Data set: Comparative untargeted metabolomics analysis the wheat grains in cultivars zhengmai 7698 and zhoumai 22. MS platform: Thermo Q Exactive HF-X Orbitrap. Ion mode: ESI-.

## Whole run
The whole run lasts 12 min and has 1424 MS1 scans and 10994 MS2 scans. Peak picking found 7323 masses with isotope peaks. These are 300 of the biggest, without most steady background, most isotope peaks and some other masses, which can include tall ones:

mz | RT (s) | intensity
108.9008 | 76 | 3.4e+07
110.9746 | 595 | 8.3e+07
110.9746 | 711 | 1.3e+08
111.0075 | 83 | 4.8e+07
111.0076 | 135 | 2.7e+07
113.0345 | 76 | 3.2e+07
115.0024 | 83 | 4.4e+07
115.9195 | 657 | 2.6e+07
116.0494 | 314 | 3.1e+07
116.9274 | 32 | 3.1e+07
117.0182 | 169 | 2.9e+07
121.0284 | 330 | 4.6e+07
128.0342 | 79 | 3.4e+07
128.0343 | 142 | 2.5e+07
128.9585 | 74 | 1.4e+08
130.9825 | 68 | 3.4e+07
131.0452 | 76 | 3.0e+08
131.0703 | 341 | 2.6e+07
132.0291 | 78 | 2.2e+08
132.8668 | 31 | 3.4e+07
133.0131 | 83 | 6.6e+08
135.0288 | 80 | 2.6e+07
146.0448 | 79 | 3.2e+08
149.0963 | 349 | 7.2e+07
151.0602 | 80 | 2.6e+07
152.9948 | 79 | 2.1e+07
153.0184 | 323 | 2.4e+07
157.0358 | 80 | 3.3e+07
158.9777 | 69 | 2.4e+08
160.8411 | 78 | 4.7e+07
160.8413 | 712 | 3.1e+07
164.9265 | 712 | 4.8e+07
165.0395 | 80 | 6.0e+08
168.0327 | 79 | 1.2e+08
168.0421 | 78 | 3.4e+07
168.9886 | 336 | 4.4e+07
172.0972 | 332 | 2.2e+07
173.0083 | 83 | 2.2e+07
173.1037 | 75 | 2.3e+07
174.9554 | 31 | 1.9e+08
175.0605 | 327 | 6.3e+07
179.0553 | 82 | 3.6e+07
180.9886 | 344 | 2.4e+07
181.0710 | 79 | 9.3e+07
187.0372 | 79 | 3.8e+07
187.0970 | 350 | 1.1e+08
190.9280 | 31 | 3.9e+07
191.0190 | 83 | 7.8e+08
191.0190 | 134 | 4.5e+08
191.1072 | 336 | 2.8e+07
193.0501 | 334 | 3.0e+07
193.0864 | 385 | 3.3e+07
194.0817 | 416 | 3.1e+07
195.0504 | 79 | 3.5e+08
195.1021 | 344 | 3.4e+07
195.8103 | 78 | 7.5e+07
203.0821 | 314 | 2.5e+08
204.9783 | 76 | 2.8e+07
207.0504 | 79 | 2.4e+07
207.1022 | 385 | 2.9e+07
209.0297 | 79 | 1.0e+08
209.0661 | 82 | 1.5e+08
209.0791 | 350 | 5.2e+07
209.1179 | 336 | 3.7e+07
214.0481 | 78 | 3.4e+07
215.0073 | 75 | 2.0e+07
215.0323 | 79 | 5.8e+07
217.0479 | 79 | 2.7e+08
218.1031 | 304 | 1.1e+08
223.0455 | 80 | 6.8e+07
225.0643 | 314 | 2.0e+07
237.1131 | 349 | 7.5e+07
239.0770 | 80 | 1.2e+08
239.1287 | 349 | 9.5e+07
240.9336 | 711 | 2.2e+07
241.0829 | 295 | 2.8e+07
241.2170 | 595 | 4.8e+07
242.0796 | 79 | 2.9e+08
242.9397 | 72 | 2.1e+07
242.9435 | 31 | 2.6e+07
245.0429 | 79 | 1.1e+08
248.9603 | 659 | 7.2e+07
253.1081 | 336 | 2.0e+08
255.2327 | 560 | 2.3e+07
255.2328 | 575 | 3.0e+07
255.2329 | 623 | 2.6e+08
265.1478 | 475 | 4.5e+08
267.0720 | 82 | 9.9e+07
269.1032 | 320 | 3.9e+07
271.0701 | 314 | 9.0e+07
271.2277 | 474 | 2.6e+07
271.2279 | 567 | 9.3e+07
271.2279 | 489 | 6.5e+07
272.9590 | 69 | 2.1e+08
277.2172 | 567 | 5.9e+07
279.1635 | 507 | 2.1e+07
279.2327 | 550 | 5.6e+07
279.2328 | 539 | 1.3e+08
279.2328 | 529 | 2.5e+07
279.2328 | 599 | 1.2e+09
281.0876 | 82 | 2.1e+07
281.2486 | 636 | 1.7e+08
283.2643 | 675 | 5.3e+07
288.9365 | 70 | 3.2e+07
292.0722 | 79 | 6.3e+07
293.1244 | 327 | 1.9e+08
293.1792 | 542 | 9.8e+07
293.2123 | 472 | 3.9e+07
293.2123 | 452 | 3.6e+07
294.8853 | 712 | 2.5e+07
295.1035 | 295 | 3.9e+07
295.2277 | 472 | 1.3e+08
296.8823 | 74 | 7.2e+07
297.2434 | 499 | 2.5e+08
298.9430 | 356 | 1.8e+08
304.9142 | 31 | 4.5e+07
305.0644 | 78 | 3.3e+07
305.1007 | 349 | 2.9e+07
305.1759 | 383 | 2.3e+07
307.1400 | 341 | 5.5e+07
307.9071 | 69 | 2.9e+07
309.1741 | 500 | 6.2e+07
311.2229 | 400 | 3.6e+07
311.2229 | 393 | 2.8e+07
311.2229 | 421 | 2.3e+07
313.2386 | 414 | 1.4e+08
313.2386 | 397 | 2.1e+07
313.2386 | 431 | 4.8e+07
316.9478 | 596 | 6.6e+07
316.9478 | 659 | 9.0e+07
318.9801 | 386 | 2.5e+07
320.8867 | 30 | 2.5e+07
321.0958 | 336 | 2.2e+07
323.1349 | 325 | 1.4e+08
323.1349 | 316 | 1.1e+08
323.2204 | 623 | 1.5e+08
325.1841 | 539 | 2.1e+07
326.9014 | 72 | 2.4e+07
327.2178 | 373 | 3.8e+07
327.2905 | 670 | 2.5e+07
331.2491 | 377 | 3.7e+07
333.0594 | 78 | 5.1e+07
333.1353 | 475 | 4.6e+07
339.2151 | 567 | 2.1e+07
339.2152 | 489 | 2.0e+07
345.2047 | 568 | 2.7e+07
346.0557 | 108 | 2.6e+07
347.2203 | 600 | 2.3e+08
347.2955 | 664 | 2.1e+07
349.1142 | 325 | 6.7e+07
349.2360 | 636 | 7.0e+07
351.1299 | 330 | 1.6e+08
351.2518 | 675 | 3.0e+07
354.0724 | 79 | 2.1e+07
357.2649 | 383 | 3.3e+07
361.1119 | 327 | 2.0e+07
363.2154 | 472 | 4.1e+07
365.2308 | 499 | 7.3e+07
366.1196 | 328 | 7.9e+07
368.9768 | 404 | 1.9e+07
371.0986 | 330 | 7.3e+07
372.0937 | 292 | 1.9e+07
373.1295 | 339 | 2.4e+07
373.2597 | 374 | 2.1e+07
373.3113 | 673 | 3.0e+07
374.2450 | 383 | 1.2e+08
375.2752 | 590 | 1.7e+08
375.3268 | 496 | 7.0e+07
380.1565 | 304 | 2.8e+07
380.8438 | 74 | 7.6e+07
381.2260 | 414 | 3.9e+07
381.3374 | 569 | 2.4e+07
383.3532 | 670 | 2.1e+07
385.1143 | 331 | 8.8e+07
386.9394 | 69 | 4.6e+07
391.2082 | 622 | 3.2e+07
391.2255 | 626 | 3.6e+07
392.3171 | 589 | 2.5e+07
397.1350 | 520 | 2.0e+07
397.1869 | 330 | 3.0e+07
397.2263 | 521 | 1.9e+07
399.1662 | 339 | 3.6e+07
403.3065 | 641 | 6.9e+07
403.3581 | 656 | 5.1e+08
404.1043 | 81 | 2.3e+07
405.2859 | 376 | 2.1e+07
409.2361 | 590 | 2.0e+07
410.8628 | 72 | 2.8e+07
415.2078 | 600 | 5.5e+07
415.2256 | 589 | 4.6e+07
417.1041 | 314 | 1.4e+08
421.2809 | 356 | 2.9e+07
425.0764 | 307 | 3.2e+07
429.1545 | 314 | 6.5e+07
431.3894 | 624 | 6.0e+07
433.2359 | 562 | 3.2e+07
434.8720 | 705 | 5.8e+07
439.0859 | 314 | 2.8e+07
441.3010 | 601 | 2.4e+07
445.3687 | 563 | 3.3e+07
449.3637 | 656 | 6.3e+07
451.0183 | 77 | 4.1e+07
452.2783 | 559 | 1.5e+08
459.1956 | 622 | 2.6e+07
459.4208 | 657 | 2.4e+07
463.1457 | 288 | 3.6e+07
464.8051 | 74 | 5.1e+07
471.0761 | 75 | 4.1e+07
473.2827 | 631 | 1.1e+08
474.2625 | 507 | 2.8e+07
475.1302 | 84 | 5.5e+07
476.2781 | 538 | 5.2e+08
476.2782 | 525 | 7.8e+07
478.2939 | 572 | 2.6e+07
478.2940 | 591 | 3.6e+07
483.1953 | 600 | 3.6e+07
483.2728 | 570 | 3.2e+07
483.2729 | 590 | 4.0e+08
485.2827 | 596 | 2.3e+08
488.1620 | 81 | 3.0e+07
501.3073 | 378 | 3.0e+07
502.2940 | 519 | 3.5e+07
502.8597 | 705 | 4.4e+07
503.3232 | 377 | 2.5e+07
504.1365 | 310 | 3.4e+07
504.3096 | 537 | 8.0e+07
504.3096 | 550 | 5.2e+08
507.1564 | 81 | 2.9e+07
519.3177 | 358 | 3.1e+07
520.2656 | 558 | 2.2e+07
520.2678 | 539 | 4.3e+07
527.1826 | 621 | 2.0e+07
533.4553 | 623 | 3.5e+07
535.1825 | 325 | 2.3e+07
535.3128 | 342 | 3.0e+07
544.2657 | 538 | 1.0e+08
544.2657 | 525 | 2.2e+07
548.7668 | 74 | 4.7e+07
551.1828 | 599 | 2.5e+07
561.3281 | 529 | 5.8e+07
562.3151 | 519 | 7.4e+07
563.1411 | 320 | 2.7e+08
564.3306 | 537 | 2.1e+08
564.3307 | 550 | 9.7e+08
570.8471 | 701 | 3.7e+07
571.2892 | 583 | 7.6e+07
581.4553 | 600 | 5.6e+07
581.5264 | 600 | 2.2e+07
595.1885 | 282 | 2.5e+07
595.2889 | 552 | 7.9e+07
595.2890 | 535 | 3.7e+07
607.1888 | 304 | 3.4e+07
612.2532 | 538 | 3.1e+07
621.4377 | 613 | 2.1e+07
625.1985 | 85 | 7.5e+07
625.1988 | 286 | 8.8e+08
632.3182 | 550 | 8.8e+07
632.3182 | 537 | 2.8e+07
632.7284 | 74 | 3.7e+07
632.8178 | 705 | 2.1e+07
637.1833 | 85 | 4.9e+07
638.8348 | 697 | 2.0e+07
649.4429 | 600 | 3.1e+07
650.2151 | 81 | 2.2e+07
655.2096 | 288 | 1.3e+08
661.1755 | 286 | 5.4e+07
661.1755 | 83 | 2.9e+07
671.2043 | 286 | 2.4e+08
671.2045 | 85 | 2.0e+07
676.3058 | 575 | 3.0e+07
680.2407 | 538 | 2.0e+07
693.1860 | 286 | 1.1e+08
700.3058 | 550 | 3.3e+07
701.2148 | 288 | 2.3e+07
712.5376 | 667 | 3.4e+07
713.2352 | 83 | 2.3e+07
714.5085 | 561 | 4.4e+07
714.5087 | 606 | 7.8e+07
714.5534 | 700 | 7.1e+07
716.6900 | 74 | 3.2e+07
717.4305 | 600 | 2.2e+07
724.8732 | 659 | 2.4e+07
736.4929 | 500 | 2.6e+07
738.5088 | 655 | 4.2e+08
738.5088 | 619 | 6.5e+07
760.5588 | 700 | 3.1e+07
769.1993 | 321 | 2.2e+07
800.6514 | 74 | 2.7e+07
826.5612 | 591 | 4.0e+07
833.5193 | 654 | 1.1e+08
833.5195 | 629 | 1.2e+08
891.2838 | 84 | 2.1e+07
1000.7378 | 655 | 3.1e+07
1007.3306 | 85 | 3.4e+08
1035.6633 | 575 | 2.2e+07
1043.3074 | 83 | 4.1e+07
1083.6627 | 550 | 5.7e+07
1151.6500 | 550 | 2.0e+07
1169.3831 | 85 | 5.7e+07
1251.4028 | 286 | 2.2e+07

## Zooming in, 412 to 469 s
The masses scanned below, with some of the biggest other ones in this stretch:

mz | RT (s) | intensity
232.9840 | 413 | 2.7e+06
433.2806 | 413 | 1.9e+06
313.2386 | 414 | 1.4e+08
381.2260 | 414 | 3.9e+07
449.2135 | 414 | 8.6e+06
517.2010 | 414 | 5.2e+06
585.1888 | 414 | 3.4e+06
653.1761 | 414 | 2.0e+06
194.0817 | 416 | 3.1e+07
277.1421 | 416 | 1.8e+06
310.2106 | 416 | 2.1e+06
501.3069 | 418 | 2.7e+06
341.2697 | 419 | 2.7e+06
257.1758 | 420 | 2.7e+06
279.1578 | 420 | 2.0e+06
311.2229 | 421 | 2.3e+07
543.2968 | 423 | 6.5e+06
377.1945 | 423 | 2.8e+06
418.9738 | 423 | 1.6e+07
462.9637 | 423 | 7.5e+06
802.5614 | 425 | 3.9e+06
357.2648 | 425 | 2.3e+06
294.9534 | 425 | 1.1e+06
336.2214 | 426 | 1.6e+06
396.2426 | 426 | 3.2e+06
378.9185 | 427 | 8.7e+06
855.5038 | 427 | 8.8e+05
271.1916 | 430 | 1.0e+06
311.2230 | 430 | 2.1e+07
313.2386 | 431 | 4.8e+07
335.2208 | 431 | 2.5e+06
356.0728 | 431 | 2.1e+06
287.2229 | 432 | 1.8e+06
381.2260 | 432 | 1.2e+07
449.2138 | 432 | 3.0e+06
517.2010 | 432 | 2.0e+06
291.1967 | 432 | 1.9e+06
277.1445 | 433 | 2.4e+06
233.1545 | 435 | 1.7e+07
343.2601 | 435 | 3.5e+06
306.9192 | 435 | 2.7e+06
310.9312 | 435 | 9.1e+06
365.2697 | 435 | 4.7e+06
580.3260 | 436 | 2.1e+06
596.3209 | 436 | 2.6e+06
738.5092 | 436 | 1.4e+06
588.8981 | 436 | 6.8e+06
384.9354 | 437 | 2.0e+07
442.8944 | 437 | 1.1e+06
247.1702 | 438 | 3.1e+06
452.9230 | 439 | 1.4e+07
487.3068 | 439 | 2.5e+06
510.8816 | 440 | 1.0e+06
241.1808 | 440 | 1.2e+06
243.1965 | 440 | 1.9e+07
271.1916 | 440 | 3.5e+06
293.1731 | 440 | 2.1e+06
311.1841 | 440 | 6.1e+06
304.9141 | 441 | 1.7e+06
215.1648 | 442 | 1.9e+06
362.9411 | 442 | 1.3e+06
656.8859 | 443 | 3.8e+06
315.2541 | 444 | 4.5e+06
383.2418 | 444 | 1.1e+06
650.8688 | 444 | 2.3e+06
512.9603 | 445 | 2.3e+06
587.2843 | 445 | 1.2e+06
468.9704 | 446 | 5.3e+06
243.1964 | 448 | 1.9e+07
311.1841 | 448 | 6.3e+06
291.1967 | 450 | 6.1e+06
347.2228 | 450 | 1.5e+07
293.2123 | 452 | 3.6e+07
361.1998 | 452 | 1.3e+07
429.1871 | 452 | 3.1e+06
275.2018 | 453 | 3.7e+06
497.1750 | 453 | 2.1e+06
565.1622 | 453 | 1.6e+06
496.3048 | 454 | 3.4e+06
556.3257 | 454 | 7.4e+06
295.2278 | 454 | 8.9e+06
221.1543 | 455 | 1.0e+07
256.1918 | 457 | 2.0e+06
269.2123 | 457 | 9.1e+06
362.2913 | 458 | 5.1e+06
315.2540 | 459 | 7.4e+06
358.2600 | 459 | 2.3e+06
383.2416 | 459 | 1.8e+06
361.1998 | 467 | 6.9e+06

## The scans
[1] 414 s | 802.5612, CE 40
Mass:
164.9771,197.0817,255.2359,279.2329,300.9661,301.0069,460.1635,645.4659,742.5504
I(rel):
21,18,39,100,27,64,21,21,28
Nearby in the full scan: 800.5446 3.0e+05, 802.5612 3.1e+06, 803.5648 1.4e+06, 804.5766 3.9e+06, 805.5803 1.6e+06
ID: Composition C43H81NO10P-; not identified further. A better scan would help confirm this.

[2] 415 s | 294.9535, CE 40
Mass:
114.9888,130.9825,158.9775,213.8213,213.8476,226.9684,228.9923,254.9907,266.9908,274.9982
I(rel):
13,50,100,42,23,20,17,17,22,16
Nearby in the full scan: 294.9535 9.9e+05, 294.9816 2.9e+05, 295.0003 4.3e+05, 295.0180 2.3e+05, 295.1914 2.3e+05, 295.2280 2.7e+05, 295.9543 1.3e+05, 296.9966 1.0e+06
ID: Reads as inorganic or metal-containing ion. A better scan would help confirm this. The spectrum may be mixed.

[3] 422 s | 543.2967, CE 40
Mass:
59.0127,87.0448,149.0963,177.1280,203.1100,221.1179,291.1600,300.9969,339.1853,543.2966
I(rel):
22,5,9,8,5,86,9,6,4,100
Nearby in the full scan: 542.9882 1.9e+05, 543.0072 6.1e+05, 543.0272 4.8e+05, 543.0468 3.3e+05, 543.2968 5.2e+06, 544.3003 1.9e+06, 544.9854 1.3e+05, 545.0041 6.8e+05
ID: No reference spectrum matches. No confident formula.

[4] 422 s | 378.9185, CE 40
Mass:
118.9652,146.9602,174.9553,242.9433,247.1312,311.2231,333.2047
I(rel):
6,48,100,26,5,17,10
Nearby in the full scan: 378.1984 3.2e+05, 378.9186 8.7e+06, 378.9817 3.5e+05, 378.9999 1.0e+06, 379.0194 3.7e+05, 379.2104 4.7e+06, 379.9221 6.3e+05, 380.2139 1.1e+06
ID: Reads as inorganic or metal-containing ion.

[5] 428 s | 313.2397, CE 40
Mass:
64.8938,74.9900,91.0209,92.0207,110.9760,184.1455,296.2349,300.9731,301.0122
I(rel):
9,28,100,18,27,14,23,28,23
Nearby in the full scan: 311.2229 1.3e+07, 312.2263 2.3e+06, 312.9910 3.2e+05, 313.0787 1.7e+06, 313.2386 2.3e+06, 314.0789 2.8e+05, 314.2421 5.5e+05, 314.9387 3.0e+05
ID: Best ion formula, uncertain: C18H33O4-. A better scan would help confirm this. Much of the strong signal is not assigned to this ion. The spectrum may be mixed.

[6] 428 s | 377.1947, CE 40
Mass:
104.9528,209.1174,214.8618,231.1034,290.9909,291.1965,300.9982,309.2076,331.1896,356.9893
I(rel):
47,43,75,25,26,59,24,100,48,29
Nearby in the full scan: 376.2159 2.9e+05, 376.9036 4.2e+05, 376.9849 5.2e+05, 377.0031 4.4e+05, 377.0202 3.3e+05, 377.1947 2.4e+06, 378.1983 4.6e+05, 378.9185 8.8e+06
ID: Composition C19H30NaO6-; not identified further. Another ion of the same compound would help confirm this.

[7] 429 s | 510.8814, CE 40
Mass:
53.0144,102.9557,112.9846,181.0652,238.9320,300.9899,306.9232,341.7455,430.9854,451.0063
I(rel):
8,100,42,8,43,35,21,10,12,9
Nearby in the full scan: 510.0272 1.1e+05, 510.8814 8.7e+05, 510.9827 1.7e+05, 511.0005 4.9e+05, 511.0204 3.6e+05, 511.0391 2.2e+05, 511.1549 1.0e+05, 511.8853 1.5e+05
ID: Reads as inorganic or metal-containing ion. The spectrum may be mixed.

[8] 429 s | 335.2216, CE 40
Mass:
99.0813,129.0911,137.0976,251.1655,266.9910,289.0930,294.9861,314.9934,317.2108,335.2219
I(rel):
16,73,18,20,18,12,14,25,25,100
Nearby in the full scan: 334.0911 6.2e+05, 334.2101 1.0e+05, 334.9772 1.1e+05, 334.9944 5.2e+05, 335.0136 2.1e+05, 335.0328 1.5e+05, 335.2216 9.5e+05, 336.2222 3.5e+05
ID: Best ion formula, uncertain: C20H31O4-. A better scan would help confirm this. The spectrum may be mixed.

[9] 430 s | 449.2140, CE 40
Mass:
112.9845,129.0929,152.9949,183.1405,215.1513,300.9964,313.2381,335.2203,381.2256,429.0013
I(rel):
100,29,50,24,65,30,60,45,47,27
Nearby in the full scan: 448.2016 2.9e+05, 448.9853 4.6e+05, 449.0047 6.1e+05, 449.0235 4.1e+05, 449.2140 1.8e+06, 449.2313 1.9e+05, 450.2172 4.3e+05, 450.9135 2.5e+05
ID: Appears at about the same time as scan 8, and together they fit one molecule, C20H32O4, as [M-H]- there and [M+CF3COO]- here. So this ion is probably C22H32F3O6-.

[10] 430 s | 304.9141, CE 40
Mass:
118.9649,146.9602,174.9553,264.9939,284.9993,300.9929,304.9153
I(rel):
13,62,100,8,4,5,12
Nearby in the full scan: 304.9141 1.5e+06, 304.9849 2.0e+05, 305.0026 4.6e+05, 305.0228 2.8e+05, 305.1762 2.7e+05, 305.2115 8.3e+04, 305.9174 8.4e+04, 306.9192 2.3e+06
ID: Reads as inorganic or metal-containing ion.

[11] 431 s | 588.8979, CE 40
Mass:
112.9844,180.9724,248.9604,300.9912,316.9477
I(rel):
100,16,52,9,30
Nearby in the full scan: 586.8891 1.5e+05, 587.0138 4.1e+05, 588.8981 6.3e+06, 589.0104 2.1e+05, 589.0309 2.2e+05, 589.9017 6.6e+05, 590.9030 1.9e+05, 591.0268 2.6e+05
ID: Reads as inorganic or metal-containing ion.

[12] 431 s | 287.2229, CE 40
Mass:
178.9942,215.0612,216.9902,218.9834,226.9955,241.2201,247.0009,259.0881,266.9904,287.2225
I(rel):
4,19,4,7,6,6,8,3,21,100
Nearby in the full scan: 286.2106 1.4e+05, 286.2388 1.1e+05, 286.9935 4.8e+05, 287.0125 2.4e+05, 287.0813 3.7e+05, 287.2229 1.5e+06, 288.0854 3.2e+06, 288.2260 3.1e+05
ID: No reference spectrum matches. No confident formula.

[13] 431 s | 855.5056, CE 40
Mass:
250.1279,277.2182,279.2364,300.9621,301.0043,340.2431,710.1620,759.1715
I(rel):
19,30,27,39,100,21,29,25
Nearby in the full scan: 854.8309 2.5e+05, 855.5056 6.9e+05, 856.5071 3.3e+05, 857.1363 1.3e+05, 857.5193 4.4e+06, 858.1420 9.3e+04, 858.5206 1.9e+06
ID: Best ion formula, uncertain: C45H76O13P-. A better scan would help confirm this.

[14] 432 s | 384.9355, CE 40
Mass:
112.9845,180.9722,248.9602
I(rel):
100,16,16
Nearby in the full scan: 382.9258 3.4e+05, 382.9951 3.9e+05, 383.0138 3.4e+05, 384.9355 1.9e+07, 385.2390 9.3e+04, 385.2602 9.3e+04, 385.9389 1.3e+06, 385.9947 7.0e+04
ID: Probably not a sample metabolite as such: salt cluster ion, C6O6F9Na2-.

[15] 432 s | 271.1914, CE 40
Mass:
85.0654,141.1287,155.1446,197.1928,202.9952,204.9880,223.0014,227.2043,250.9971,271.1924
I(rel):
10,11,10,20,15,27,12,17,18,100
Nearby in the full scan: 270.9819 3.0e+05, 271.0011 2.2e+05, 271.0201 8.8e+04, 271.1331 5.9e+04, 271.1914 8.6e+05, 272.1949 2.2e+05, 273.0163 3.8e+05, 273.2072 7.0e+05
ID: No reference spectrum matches. No confident formula.

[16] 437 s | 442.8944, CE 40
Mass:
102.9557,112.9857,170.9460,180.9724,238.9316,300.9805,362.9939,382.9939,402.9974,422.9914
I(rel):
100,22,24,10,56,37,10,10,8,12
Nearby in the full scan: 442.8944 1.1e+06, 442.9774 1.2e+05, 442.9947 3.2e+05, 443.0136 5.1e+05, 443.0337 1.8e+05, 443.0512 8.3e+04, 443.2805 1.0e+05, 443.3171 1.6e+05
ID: Reads as inorganic or metal-containing ion. The spectrum may be mixed.

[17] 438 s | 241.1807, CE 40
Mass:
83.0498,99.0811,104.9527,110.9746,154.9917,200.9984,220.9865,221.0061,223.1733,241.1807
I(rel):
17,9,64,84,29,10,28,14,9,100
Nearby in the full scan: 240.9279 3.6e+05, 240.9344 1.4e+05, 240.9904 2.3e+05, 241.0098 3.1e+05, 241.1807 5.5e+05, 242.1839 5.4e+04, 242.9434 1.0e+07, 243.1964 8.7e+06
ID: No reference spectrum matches. No confident formula. The spectrum may be mixed.

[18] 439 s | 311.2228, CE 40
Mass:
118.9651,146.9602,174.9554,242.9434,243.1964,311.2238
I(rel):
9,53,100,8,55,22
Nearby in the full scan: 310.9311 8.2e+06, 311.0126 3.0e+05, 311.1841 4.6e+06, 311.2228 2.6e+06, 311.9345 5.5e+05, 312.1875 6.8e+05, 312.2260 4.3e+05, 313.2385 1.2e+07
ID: Best ion formula, uncertain: C18H31O4-. Another ion of the same compound would help confirm this. Much of the strong signal is not assigned to this ion. The spectrum may be mixed.

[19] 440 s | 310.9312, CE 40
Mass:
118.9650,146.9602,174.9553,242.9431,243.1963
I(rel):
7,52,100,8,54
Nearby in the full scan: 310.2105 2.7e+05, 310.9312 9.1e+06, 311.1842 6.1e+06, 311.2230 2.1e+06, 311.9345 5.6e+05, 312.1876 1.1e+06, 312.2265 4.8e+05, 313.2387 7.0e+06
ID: Reads as inorganic or metal-containing ion.

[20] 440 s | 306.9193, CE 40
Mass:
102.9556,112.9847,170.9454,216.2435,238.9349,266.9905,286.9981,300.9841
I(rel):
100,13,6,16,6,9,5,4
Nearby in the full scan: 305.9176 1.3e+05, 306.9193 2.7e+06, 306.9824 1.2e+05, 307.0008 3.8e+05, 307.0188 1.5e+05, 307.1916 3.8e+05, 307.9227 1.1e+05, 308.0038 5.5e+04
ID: Reads as inorganic or metal-containing ion.

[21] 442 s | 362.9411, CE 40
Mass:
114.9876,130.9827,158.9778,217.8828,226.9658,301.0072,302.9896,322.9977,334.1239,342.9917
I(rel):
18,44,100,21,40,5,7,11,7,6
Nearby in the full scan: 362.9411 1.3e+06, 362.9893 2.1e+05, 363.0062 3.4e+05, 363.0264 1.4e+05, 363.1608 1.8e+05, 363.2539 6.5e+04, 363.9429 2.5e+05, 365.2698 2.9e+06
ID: Reads as inorganic or metal-containing ion.

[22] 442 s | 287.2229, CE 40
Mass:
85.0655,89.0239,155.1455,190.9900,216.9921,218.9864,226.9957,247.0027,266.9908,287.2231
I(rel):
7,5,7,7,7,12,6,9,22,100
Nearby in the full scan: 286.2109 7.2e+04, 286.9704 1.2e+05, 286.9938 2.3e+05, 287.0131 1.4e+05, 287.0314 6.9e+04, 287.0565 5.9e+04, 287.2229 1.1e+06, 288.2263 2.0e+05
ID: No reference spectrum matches. No confident formula.

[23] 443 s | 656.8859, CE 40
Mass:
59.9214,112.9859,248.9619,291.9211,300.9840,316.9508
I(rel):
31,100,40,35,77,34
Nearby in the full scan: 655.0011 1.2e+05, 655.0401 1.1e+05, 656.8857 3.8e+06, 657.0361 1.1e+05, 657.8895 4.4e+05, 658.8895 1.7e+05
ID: Reads as inorganic or metal-containing ion.

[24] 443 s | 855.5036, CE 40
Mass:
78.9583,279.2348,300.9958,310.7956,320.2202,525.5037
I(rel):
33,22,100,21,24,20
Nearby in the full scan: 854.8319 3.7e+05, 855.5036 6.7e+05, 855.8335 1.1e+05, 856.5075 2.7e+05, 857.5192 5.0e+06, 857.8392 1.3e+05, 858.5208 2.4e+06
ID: Tentatively the lipid PI 34:2 (C43H79O13P, [M+Na-2H]-). Another ion of the same compound would help confirm this.
Peak formulas, by exact mass:
- m/z 78.9583 O3P-

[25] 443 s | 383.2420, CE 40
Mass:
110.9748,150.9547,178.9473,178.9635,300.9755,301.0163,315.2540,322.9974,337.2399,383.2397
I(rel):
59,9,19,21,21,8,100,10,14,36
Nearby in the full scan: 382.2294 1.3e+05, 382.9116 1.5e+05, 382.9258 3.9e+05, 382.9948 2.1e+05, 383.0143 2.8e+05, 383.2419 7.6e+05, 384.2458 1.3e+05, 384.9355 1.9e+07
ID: Best ion formula, uncertain: C19H36NaO6-. Another ion of the same compound would help confirm this. The spectrum may be mixed.

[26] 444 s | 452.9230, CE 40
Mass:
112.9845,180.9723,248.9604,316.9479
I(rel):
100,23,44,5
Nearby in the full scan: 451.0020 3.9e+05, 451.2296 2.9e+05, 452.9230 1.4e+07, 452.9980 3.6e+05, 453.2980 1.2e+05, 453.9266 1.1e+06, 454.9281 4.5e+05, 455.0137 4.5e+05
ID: Reads as inorganic or metal-containing ion.

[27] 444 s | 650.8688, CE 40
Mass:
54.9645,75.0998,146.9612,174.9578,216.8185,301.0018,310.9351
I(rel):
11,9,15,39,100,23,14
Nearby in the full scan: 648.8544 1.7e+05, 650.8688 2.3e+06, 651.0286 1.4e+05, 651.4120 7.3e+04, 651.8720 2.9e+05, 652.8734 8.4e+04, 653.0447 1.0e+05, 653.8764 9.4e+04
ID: Reads as inorganic or metal-containing ion.

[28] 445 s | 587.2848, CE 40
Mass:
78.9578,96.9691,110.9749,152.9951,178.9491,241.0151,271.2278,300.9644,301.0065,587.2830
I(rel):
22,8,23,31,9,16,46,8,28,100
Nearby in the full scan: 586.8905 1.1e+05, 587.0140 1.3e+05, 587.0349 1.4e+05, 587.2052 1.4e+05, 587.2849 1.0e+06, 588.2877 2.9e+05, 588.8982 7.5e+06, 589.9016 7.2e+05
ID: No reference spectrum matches. Ranked ion formulas (unconfirmed): C26H44N4O9P-, score 0.69. Assuming C26H44N4O9P-: peaks explained: 178.9491 C2N2O6P-, 96.9691 H2O4P-, 78.9578 O3P-.

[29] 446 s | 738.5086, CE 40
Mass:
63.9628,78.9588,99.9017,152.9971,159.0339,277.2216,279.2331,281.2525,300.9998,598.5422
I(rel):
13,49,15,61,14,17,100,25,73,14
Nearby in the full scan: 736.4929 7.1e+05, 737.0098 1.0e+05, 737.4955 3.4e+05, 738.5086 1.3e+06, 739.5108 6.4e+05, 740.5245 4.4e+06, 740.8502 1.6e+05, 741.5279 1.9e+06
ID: Best ion formula, uncertain: C41H73NO8P-. A better scan would help confirm this.

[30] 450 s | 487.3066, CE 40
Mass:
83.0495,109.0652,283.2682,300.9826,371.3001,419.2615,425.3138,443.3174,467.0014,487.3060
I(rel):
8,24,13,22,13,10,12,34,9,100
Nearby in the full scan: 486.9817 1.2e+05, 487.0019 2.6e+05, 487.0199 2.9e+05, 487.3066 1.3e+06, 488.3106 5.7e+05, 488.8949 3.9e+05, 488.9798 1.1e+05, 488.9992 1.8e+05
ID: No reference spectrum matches. No confident formula.

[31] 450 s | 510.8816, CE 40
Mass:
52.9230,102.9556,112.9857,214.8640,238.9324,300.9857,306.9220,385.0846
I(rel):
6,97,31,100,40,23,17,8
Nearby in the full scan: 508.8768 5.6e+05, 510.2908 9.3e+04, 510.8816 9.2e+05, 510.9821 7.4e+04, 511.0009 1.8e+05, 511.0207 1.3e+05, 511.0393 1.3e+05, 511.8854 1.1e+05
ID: Reads as inorganic or metal-containing ion.

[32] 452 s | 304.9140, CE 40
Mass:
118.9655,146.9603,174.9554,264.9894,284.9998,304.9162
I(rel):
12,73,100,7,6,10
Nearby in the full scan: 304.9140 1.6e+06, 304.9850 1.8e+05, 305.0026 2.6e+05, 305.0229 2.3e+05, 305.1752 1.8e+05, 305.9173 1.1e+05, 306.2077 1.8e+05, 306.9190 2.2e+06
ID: Reads as inorganic or metal-containing ion.

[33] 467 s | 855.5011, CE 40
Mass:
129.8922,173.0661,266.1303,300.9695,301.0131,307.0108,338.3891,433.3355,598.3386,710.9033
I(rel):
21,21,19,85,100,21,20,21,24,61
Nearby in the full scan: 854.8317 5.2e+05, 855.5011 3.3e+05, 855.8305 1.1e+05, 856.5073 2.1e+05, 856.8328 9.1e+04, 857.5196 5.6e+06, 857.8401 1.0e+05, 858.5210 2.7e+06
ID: Best ion formula, uncertain: C45H76O13P-. A better scan would help confirm this. Much of the strong signal is not assigned to this ion. The spectrum may be mixed.

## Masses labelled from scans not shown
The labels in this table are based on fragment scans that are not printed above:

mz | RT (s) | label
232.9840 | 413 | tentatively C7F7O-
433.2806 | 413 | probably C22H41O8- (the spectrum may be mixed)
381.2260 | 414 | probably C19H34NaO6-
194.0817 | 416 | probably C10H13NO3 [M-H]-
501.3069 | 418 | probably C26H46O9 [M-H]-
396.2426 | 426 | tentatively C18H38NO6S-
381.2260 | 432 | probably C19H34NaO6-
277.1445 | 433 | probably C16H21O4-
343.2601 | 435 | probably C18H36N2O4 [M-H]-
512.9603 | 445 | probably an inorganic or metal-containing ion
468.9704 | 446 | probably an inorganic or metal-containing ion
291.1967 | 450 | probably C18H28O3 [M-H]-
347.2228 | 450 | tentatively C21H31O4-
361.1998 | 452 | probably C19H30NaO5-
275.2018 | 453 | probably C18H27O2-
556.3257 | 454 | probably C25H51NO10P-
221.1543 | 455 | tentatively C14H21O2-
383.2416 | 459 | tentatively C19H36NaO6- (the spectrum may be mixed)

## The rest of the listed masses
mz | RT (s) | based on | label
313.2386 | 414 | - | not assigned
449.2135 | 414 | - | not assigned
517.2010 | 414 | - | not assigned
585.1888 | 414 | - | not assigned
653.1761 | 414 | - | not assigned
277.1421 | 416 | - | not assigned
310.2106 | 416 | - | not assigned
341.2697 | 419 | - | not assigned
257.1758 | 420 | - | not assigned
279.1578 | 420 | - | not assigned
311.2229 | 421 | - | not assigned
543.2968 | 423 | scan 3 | not assigned
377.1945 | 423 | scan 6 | probably C19H30NaO6-
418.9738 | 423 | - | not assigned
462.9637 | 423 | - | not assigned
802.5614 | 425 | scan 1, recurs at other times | probably C43H81NO10P- (perhaps background, or a peak's tail)
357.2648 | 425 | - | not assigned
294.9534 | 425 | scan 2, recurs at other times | probably an inorganic or metal-containing ion (perhaps background, or a peak's tail)
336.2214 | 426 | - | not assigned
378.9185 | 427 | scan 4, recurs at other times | probably an inorganic or metal-containing ion (perhaps background, or a peak's tail)
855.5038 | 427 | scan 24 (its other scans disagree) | tentatively PI 34:2, C43H79O13P [M+Na-2H]-
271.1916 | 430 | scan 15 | not assigned
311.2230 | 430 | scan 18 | tentatively C18H31O4- (the spectrum may be mixed)
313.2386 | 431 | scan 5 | tentatively C18H33O4- (the spectrum may be mixed)
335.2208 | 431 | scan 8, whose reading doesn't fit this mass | not assigned
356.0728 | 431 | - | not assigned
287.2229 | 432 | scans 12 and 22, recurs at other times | not assigned (perhaps background, or a peak's tail)
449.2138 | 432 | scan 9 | tentatively C22H32F3O6- (the spectrum may be mixed)
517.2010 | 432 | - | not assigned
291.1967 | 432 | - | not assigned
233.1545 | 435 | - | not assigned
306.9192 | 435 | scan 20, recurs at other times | probably an inorganic or metal-containing ion (perhaps background, or a peak's tail)
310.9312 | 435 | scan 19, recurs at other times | probably an inorganic or metal-containing ion (perhaps background, or a peak's tail)
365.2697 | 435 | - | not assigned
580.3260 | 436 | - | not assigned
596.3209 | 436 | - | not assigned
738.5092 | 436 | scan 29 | tentatively C41H73NO8P-
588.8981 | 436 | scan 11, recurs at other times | probably an inorganic or metal-containing ion (perhaps background, or a peak's tail)
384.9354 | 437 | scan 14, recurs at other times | probably a salt cluster ion (perhaps background, or a peak's tail)
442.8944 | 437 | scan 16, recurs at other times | probably an inorganic or metal-containing ion (perhaps background, or a peak's tail)
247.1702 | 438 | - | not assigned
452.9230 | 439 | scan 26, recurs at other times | probably an inorganic or metal-containing ion (perhaps background, or a peak's tail)
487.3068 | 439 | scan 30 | not assigned
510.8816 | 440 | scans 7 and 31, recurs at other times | probably an inorganic or metal-containing ion (perhaps background, or a peak's tail)
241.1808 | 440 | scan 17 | not assigned
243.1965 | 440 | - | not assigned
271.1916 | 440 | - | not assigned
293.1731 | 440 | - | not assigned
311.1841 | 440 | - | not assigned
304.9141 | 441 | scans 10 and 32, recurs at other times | probably an inorganic or metal-containing ion (perhaps background, or a peak's tail)
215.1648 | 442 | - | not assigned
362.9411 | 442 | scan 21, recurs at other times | probably an inorganic or metal-containing ion (perhaps background, or a peak's tail)
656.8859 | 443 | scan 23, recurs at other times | probably an inorganic or metal-containing ion (perhaps background, or a peak's tail)
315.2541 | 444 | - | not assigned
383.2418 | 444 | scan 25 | tentatively C19H36NaO6- (the spectrum may be mixed)
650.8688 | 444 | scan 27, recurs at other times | probably an inorganic or metal-containing ion (perhaps background, or a peak's tail)
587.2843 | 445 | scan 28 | not assigned
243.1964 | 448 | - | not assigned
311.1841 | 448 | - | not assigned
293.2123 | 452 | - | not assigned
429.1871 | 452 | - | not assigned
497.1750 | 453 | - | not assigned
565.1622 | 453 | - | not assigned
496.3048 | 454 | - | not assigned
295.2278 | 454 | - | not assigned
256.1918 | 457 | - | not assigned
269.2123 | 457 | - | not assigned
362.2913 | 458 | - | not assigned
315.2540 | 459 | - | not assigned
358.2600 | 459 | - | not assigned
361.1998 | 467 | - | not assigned